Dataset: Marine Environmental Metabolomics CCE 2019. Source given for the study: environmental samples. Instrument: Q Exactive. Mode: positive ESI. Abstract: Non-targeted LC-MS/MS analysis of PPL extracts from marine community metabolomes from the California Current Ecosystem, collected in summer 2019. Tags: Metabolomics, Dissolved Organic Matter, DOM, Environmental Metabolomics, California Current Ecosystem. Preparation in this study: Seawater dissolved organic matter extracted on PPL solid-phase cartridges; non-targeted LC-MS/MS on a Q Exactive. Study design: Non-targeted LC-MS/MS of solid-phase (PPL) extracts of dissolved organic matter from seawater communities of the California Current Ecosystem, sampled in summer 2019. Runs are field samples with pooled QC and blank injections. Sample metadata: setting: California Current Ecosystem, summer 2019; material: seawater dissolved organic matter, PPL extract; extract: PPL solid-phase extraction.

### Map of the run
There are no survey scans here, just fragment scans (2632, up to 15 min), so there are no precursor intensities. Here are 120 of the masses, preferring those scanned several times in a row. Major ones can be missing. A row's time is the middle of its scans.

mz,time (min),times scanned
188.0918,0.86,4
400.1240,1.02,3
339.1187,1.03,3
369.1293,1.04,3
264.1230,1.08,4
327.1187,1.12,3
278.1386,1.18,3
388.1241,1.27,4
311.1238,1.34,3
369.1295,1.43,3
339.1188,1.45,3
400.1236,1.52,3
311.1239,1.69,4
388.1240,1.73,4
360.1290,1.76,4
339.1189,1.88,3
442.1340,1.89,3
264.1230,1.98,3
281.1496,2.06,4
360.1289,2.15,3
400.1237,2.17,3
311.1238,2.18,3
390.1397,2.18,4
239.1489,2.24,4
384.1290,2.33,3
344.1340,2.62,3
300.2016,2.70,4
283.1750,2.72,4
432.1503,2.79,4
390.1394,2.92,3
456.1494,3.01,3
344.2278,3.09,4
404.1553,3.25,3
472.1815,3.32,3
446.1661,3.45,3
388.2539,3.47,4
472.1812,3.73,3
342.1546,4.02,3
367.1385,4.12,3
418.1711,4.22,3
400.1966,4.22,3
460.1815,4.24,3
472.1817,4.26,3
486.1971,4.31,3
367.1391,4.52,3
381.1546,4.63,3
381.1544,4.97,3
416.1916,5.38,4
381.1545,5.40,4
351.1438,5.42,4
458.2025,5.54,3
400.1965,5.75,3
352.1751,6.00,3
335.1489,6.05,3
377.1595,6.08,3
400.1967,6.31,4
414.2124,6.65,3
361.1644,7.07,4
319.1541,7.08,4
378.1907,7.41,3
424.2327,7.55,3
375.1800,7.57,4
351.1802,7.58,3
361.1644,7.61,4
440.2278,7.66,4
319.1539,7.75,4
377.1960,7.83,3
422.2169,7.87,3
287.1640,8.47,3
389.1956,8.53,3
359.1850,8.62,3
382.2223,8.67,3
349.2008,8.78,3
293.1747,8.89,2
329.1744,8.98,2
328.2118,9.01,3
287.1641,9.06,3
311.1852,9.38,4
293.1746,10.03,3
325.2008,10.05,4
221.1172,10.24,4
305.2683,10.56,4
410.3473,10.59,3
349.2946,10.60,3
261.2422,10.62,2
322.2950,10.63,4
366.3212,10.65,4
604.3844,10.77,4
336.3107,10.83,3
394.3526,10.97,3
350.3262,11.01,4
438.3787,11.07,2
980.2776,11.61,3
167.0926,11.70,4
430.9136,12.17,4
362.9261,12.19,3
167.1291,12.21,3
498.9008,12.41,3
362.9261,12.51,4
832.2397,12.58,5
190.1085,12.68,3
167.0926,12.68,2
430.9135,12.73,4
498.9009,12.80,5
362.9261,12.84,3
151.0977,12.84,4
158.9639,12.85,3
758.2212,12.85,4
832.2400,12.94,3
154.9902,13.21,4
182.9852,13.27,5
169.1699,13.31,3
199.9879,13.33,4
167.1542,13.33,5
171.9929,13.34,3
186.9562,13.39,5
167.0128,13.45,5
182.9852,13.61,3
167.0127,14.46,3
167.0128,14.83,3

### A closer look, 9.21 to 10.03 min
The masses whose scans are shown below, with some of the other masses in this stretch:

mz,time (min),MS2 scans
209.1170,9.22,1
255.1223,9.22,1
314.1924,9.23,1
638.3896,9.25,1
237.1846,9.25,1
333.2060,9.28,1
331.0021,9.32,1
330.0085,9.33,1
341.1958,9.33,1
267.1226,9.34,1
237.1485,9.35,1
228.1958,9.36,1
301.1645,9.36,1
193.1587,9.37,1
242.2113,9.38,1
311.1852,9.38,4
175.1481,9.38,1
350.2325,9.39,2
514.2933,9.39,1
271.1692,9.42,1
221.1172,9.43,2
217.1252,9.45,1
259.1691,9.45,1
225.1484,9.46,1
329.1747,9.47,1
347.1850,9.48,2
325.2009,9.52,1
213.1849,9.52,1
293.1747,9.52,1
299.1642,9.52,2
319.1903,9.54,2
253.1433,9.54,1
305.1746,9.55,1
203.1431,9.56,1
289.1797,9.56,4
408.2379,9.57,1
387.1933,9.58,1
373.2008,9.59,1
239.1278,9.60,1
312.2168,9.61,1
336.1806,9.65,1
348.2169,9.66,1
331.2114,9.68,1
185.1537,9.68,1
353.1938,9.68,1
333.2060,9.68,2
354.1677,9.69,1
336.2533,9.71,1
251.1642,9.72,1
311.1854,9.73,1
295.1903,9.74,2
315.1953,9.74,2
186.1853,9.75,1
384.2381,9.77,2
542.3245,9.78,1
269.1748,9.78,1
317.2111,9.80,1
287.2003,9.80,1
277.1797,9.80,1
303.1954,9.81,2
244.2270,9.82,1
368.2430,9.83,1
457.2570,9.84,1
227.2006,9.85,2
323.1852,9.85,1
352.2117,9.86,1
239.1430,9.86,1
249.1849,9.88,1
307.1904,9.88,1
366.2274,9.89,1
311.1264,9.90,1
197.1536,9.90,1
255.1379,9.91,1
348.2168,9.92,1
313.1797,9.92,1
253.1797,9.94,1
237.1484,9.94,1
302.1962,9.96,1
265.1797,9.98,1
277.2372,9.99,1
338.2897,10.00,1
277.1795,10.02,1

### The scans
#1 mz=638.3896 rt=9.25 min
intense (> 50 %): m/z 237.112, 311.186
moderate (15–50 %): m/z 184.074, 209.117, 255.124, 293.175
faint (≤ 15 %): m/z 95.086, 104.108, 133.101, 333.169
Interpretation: Small ions: 133.101 C10H13+, 104.108 C5H14NO+, 95.086 C7H11+.

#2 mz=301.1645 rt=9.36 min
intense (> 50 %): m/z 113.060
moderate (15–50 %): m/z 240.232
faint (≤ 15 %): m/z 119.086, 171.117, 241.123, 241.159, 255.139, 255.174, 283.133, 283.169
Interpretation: Small ions: 113.060 C6H9O2+. Tentative formulas, best first: C15H25O6+ 0.52. The first would be C15H24O6 as [M+H]+.

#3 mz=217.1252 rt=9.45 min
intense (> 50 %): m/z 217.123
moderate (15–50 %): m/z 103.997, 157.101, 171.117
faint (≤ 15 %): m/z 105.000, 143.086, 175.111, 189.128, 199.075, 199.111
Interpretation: No confident match or formula.

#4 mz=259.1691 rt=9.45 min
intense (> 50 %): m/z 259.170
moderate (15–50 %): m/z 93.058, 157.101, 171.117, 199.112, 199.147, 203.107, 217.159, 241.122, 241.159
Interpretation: Neutral losses: H2O to 241.159, C2H2O to 217.159, C4H8 to 203.107. Ion formula C17H23O2+; adduct and structure open. (p = 1.00)

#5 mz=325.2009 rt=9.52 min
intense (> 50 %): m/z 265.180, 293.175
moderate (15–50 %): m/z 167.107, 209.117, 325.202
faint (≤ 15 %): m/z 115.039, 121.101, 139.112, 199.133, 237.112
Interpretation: Ion formula C18H29O5+; adduct and structure open. (p = 1.00)

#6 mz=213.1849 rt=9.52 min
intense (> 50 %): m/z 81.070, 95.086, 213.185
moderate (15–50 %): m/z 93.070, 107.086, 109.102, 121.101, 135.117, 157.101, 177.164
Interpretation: Neutral losses: 2 H2O to 177.164. Likely formula C13H24O2 ([M+H]+, ion C13H25O2+). (p = 0.88)

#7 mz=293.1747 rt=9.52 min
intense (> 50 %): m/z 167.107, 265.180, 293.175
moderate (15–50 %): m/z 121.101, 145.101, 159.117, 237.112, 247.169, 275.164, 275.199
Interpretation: Ion formula C17H25O4+; adduct and structure open. (p = 0.99)

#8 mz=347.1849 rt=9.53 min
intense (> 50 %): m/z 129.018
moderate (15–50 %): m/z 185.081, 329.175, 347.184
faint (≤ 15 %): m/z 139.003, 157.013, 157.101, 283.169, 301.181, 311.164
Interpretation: Ion formula C20H27O5+; adduct and structure open. (p = 0.99)

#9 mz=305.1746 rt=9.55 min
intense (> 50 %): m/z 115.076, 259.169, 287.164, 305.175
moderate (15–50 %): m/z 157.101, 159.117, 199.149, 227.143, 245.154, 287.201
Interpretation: Ion formula C18H25O4+; adduct and structure open. (p = 1.00)

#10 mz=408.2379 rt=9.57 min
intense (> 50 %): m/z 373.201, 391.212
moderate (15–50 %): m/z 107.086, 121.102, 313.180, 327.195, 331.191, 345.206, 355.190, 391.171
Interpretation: Likely formula C22H30O6 ([M+NH4]+, ion C22H34NO6+). (p = 0.97)

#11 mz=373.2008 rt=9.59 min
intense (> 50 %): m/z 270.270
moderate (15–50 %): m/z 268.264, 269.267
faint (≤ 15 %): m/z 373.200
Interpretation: Ion formula probably C22H29O5+. This scan alone may not settle the call. Much of the strong signal is not assigned to this ion.

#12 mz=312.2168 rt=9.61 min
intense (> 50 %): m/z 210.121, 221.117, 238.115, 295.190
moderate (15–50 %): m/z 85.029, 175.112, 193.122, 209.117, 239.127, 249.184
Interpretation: Neutral losses: NH3 to 295.190. Likely formula C17H26O4 ([M+NH4]+, ion C17H30NO4+).

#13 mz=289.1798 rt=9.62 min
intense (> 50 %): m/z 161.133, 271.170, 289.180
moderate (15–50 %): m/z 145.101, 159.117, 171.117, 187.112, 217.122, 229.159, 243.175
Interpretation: Ion formula C18H25O3+; adduct and structure open. (p = 0.98)

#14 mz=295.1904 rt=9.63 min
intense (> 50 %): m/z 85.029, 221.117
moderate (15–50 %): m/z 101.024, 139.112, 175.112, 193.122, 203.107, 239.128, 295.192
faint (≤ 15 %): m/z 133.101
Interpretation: Ion formula C17H27O4+; adduct and structure open. (p = 1.00)

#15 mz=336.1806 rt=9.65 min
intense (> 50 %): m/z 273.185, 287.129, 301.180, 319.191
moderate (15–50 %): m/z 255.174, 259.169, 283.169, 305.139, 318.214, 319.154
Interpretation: Neutral losses: NH3 to 319.154, CH5N to 305.139. Likely formula C18H22O5 ([M+NH4]+, ion C18H26NO5+). (p = 0.95)

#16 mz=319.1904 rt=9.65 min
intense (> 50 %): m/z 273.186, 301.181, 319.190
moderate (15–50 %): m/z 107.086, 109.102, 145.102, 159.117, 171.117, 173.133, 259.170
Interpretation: Ion formula C19H27O4+; adduct and structure open. (p = 1.00)

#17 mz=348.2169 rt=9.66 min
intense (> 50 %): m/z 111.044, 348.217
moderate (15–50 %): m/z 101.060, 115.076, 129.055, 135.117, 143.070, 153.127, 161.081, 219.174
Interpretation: Ion formula C20H30NO4+; adduct and structure open. (p = 0.99)

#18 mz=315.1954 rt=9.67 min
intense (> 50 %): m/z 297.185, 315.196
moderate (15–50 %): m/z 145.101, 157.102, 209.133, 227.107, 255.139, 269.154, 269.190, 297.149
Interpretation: Ion formula C20H27O3+; adduct and structure open. (p = 1.00)

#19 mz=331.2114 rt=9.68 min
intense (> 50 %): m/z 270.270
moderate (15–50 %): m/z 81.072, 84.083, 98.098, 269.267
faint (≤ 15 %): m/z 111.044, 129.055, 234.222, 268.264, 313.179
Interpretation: Small ions: 129.055 C6H9O3+, 111.044 C6H7O2+.

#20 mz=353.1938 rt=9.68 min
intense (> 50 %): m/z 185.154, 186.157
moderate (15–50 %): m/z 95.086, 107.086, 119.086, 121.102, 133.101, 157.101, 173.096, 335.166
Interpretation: Ion formula probably C17H30NaO6+. Another ion of the same compound would help confirm this. (p = 0.83)

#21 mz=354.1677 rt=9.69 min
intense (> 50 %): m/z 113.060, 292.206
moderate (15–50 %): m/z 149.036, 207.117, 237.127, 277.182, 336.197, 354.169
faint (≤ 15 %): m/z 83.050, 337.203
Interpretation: Small ions: 113.060 C6H9O2+, 83.050 C5H7O+.

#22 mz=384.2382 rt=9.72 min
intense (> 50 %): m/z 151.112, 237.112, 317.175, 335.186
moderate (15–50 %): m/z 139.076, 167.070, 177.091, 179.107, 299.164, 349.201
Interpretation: Likely formula C20H30O6 ([M+NH4]+, ion C20H34NO6+). (p = 1.00)

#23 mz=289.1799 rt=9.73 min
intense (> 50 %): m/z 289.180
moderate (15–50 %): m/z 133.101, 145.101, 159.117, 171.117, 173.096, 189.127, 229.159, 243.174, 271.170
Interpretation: Ion formula C18H25O3+; adduct and structure open. (p = 1.00)

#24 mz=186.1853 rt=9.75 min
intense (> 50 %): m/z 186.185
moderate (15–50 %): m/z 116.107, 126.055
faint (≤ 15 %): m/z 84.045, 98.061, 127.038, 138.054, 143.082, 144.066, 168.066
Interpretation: Likely formula C11H23NO ([M+H]+, ion C11H24NO+).

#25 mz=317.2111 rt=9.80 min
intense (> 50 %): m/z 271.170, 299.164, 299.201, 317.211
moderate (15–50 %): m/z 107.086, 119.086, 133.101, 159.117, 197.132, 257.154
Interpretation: Neutral losses: H2O to 299.201, C2H6O to 271.170. Ion formula C20H29O3+; adduct and structure open. (p = 0.99)

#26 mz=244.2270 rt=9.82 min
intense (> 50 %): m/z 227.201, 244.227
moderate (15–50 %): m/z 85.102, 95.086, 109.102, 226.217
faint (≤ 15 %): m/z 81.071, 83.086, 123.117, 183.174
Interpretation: Neutral losses: NH3 to 227.201, H2O to 226.217. Tentatively N-lauroylethanolamine, CCCCCCCCCCCC(=O)NCCO or a related isomer (C14H29NO2, [M+H]+). (p = 0.52) Likely class: Organonitrogen compounds.

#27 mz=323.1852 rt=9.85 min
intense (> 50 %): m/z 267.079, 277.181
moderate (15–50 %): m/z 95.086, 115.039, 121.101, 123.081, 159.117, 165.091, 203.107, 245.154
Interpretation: Neutral losses: CH2O2 to 277.181. Ion formula probably C18H27O5+. (p = 0.73).
Ranked candidates for C18H26O5 [M+H]+: 20% C=CCCC1C(=O)OC2OC3(C)CCC4C(C)CCC1C24OO3; 80% not listed

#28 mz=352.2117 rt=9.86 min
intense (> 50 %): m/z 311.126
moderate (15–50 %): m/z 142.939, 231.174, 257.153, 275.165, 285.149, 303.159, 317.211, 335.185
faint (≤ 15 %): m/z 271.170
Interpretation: Neutral losses: NH3 to 335.185. Likely formula C19H26O5 ([M+NH4]+, ion C19H30NO5+). (p = 0.94)

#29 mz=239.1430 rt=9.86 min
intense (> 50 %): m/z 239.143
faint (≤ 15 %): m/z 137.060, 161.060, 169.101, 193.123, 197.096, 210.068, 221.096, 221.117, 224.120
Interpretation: Neutral losses: C3H6 to 197.096. Ion formula probably C17H19O+. This scan alone may not settle the call.

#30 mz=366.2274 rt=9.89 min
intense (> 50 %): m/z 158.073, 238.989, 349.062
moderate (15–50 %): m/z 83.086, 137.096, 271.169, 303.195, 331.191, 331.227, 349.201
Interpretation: Neutral losses: NH3 to 349.201, H2O + NH3 to 331.191. Likely formula C20H28O5 ([M+NH4]+, ion C20H32NO5+). (p = 0.82)

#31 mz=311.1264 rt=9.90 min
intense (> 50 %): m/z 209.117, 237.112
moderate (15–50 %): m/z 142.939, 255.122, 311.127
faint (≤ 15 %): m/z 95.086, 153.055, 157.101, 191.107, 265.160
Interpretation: Small ions: 157.101 C12H13+, 153.055 C8H9O3+, 95.086 C7H11+.

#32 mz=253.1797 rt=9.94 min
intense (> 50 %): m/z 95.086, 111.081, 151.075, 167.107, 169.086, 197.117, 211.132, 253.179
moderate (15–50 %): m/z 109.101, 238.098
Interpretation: Neutral losses: C4H8 to 197.117. Likely formula C15H24O3 ([M+H]+, ion C15H25O3+). (p = 0.72)

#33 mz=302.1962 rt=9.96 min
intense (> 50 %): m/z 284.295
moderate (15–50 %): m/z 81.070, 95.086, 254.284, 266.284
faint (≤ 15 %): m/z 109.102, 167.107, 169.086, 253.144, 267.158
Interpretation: Likely formula C15H24O5 ([M+NH4]+, ion C15H28NO5+). Much of the strong signal is not assigned to this ion.

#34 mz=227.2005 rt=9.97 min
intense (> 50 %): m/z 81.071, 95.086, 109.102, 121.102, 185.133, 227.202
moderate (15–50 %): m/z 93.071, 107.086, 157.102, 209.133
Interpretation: Elutes with scan 26, and together they fit one molecule, C14H29NO2, as [M+H]+ there and [M+H-NH3]+ here. The ion is then C14H27O2+.

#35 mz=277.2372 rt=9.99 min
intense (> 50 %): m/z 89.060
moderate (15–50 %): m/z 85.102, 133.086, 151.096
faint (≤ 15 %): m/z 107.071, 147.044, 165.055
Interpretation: Likely 2-[2-(2-nonoxyethoxy)ethoxy]ethanol, CCCCCCCCCOCCOCCOCCO (C15H32O4, [M+H]+). (p = 0.74). Likely class: Organooxygen compounds.
Ranked candidates for C15H32O4 [M+H]+: 74% 2-[2-(2-nonoxyethoxy)ethoxy]ethanol, CCCCCCCCCOCCOCCOCCO; 3% 2-[2-[2-(2-methyloctoxy)ethoxy]ethoxy]ethanol, CCCCCCC(C)COCCOCCOCCO; 23% not listed

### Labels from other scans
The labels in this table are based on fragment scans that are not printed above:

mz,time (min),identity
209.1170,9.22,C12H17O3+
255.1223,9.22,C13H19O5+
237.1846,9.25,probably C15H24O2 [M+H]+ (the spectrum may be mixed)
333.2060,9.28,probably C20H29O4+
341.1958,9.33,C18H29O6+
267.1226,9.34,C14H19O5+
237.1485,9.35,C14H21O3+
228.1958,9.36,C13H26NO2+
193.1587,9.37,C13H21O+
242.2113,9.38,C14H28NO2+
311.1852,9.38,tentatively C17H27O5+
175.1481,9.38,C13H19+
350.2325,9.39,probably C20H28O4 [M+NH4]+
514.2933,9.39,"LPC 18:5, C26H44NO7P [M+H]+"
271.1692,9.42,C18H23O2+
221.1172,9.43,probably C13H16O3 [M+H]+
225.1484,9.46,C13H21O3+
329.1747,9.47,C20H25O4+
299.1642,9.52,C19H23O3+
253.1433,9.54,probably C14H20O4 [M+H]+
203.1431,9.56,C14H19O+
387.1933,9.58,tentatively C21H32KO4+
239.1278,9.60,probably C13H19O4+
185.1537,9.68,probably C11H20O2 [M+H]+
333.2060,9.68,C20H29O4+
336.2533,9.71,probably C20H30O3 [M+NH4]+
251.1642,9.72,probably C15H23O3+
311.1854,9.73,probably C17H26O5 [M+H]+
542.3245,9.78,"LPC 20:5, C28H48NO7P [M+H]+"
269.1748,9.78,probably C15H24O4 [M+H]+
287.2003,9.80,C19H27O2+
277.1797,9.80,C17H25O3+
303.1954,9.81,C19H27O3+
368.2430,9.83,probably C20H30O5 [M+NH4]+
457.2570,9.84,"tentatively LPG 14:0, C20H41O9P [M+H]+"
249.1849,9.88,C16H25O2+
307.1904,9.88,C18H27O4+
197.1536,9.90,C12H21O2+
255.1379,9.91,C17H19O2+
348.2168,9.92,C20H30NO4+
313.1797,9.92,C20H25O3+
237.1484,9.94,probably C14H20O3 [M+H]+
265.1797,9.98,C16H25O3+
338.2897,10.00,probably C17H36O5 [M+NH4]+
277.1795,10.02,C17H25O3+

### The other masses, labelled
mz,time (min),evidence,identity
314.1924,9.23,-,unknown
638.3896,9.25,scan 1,unknown
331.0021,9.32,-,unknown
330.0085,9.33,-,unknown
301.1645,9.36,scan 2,unknown
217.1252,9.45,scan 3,unknown
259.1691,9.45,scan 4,C17H23O2+
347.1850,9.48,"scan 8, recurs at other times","C20H27O5+ (perhaps background, or a peak's tail)"
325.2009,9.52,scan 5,C18H29O5+
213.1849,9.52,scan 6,probably C13H24O2 [M+H]+
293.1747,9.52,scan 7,C17H25O4+
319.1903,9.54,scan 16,C19H27O4+
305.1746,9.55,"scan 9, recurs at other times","C18H25O4+ (perhaps background, or a peak's tail)"
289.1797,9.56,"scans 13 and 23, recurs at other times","C18H25O3+ (perhaps background, or a peak's tail)"
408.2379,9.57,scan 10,probably C22H30O6 [M+NH4]+
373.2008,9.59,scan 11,tentatively C22H29O5+ (the spectrum may be mixed)
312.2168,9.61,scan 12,probably C17H26O4 [M+NH4]+
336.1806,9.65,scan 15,probably C18H22O5 [M+NH4]+
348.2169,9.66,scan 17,C20H30NO4+
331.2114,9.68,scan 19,unknown
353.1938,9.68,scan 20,tentatively C17H30NaO6+
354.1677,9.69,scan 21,unknown
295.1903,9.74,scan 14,C17H27O4+
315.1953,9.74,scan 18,C20H27O3+
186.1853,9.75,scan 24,probably C11H23NO [M+H]+
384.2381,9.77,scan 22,probably C20H30O6 [M+NH4]+
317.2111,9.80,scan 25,C20H29O3+
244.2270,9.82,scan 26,"tentatively N-lauroylethanolamine or an isomer, C14H29NO2 [M+H]+"
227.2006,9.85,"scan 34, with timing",probably [M+H-NH3]+ of the molecule that gives 244.2270 (tentatively N-lauroylethanolamine or an isomer)
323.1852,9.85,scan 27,tentatively C18H27O5+
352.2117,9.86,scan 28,probably C19H26O5 [M+NH4]+
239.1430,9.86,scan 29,tentatively C17H19O+
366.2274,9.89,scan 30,probably C20H28O5 [M+NH4]+
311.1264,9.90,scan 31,unknown
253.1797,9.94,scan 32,probably C15H24O3 [M+H]+
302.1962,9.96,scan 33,probably C15H24O5 [M+NH4]+ (the spectrum may be mixed)
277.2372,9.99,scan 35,"likely 2-[2-(2-nonoxyethoxy)ethoxy]ethanol, C15H32O4 [M+H]+, usually a lab contaminant"

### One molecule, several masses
- At 9.82 min, 2 masses probably come from one molecule, tentatively N-lauroylethanolamine or an isomer (C14H29NO2): 244.2270 [M+H]+ and 227.2006 [M+H-NH3]+.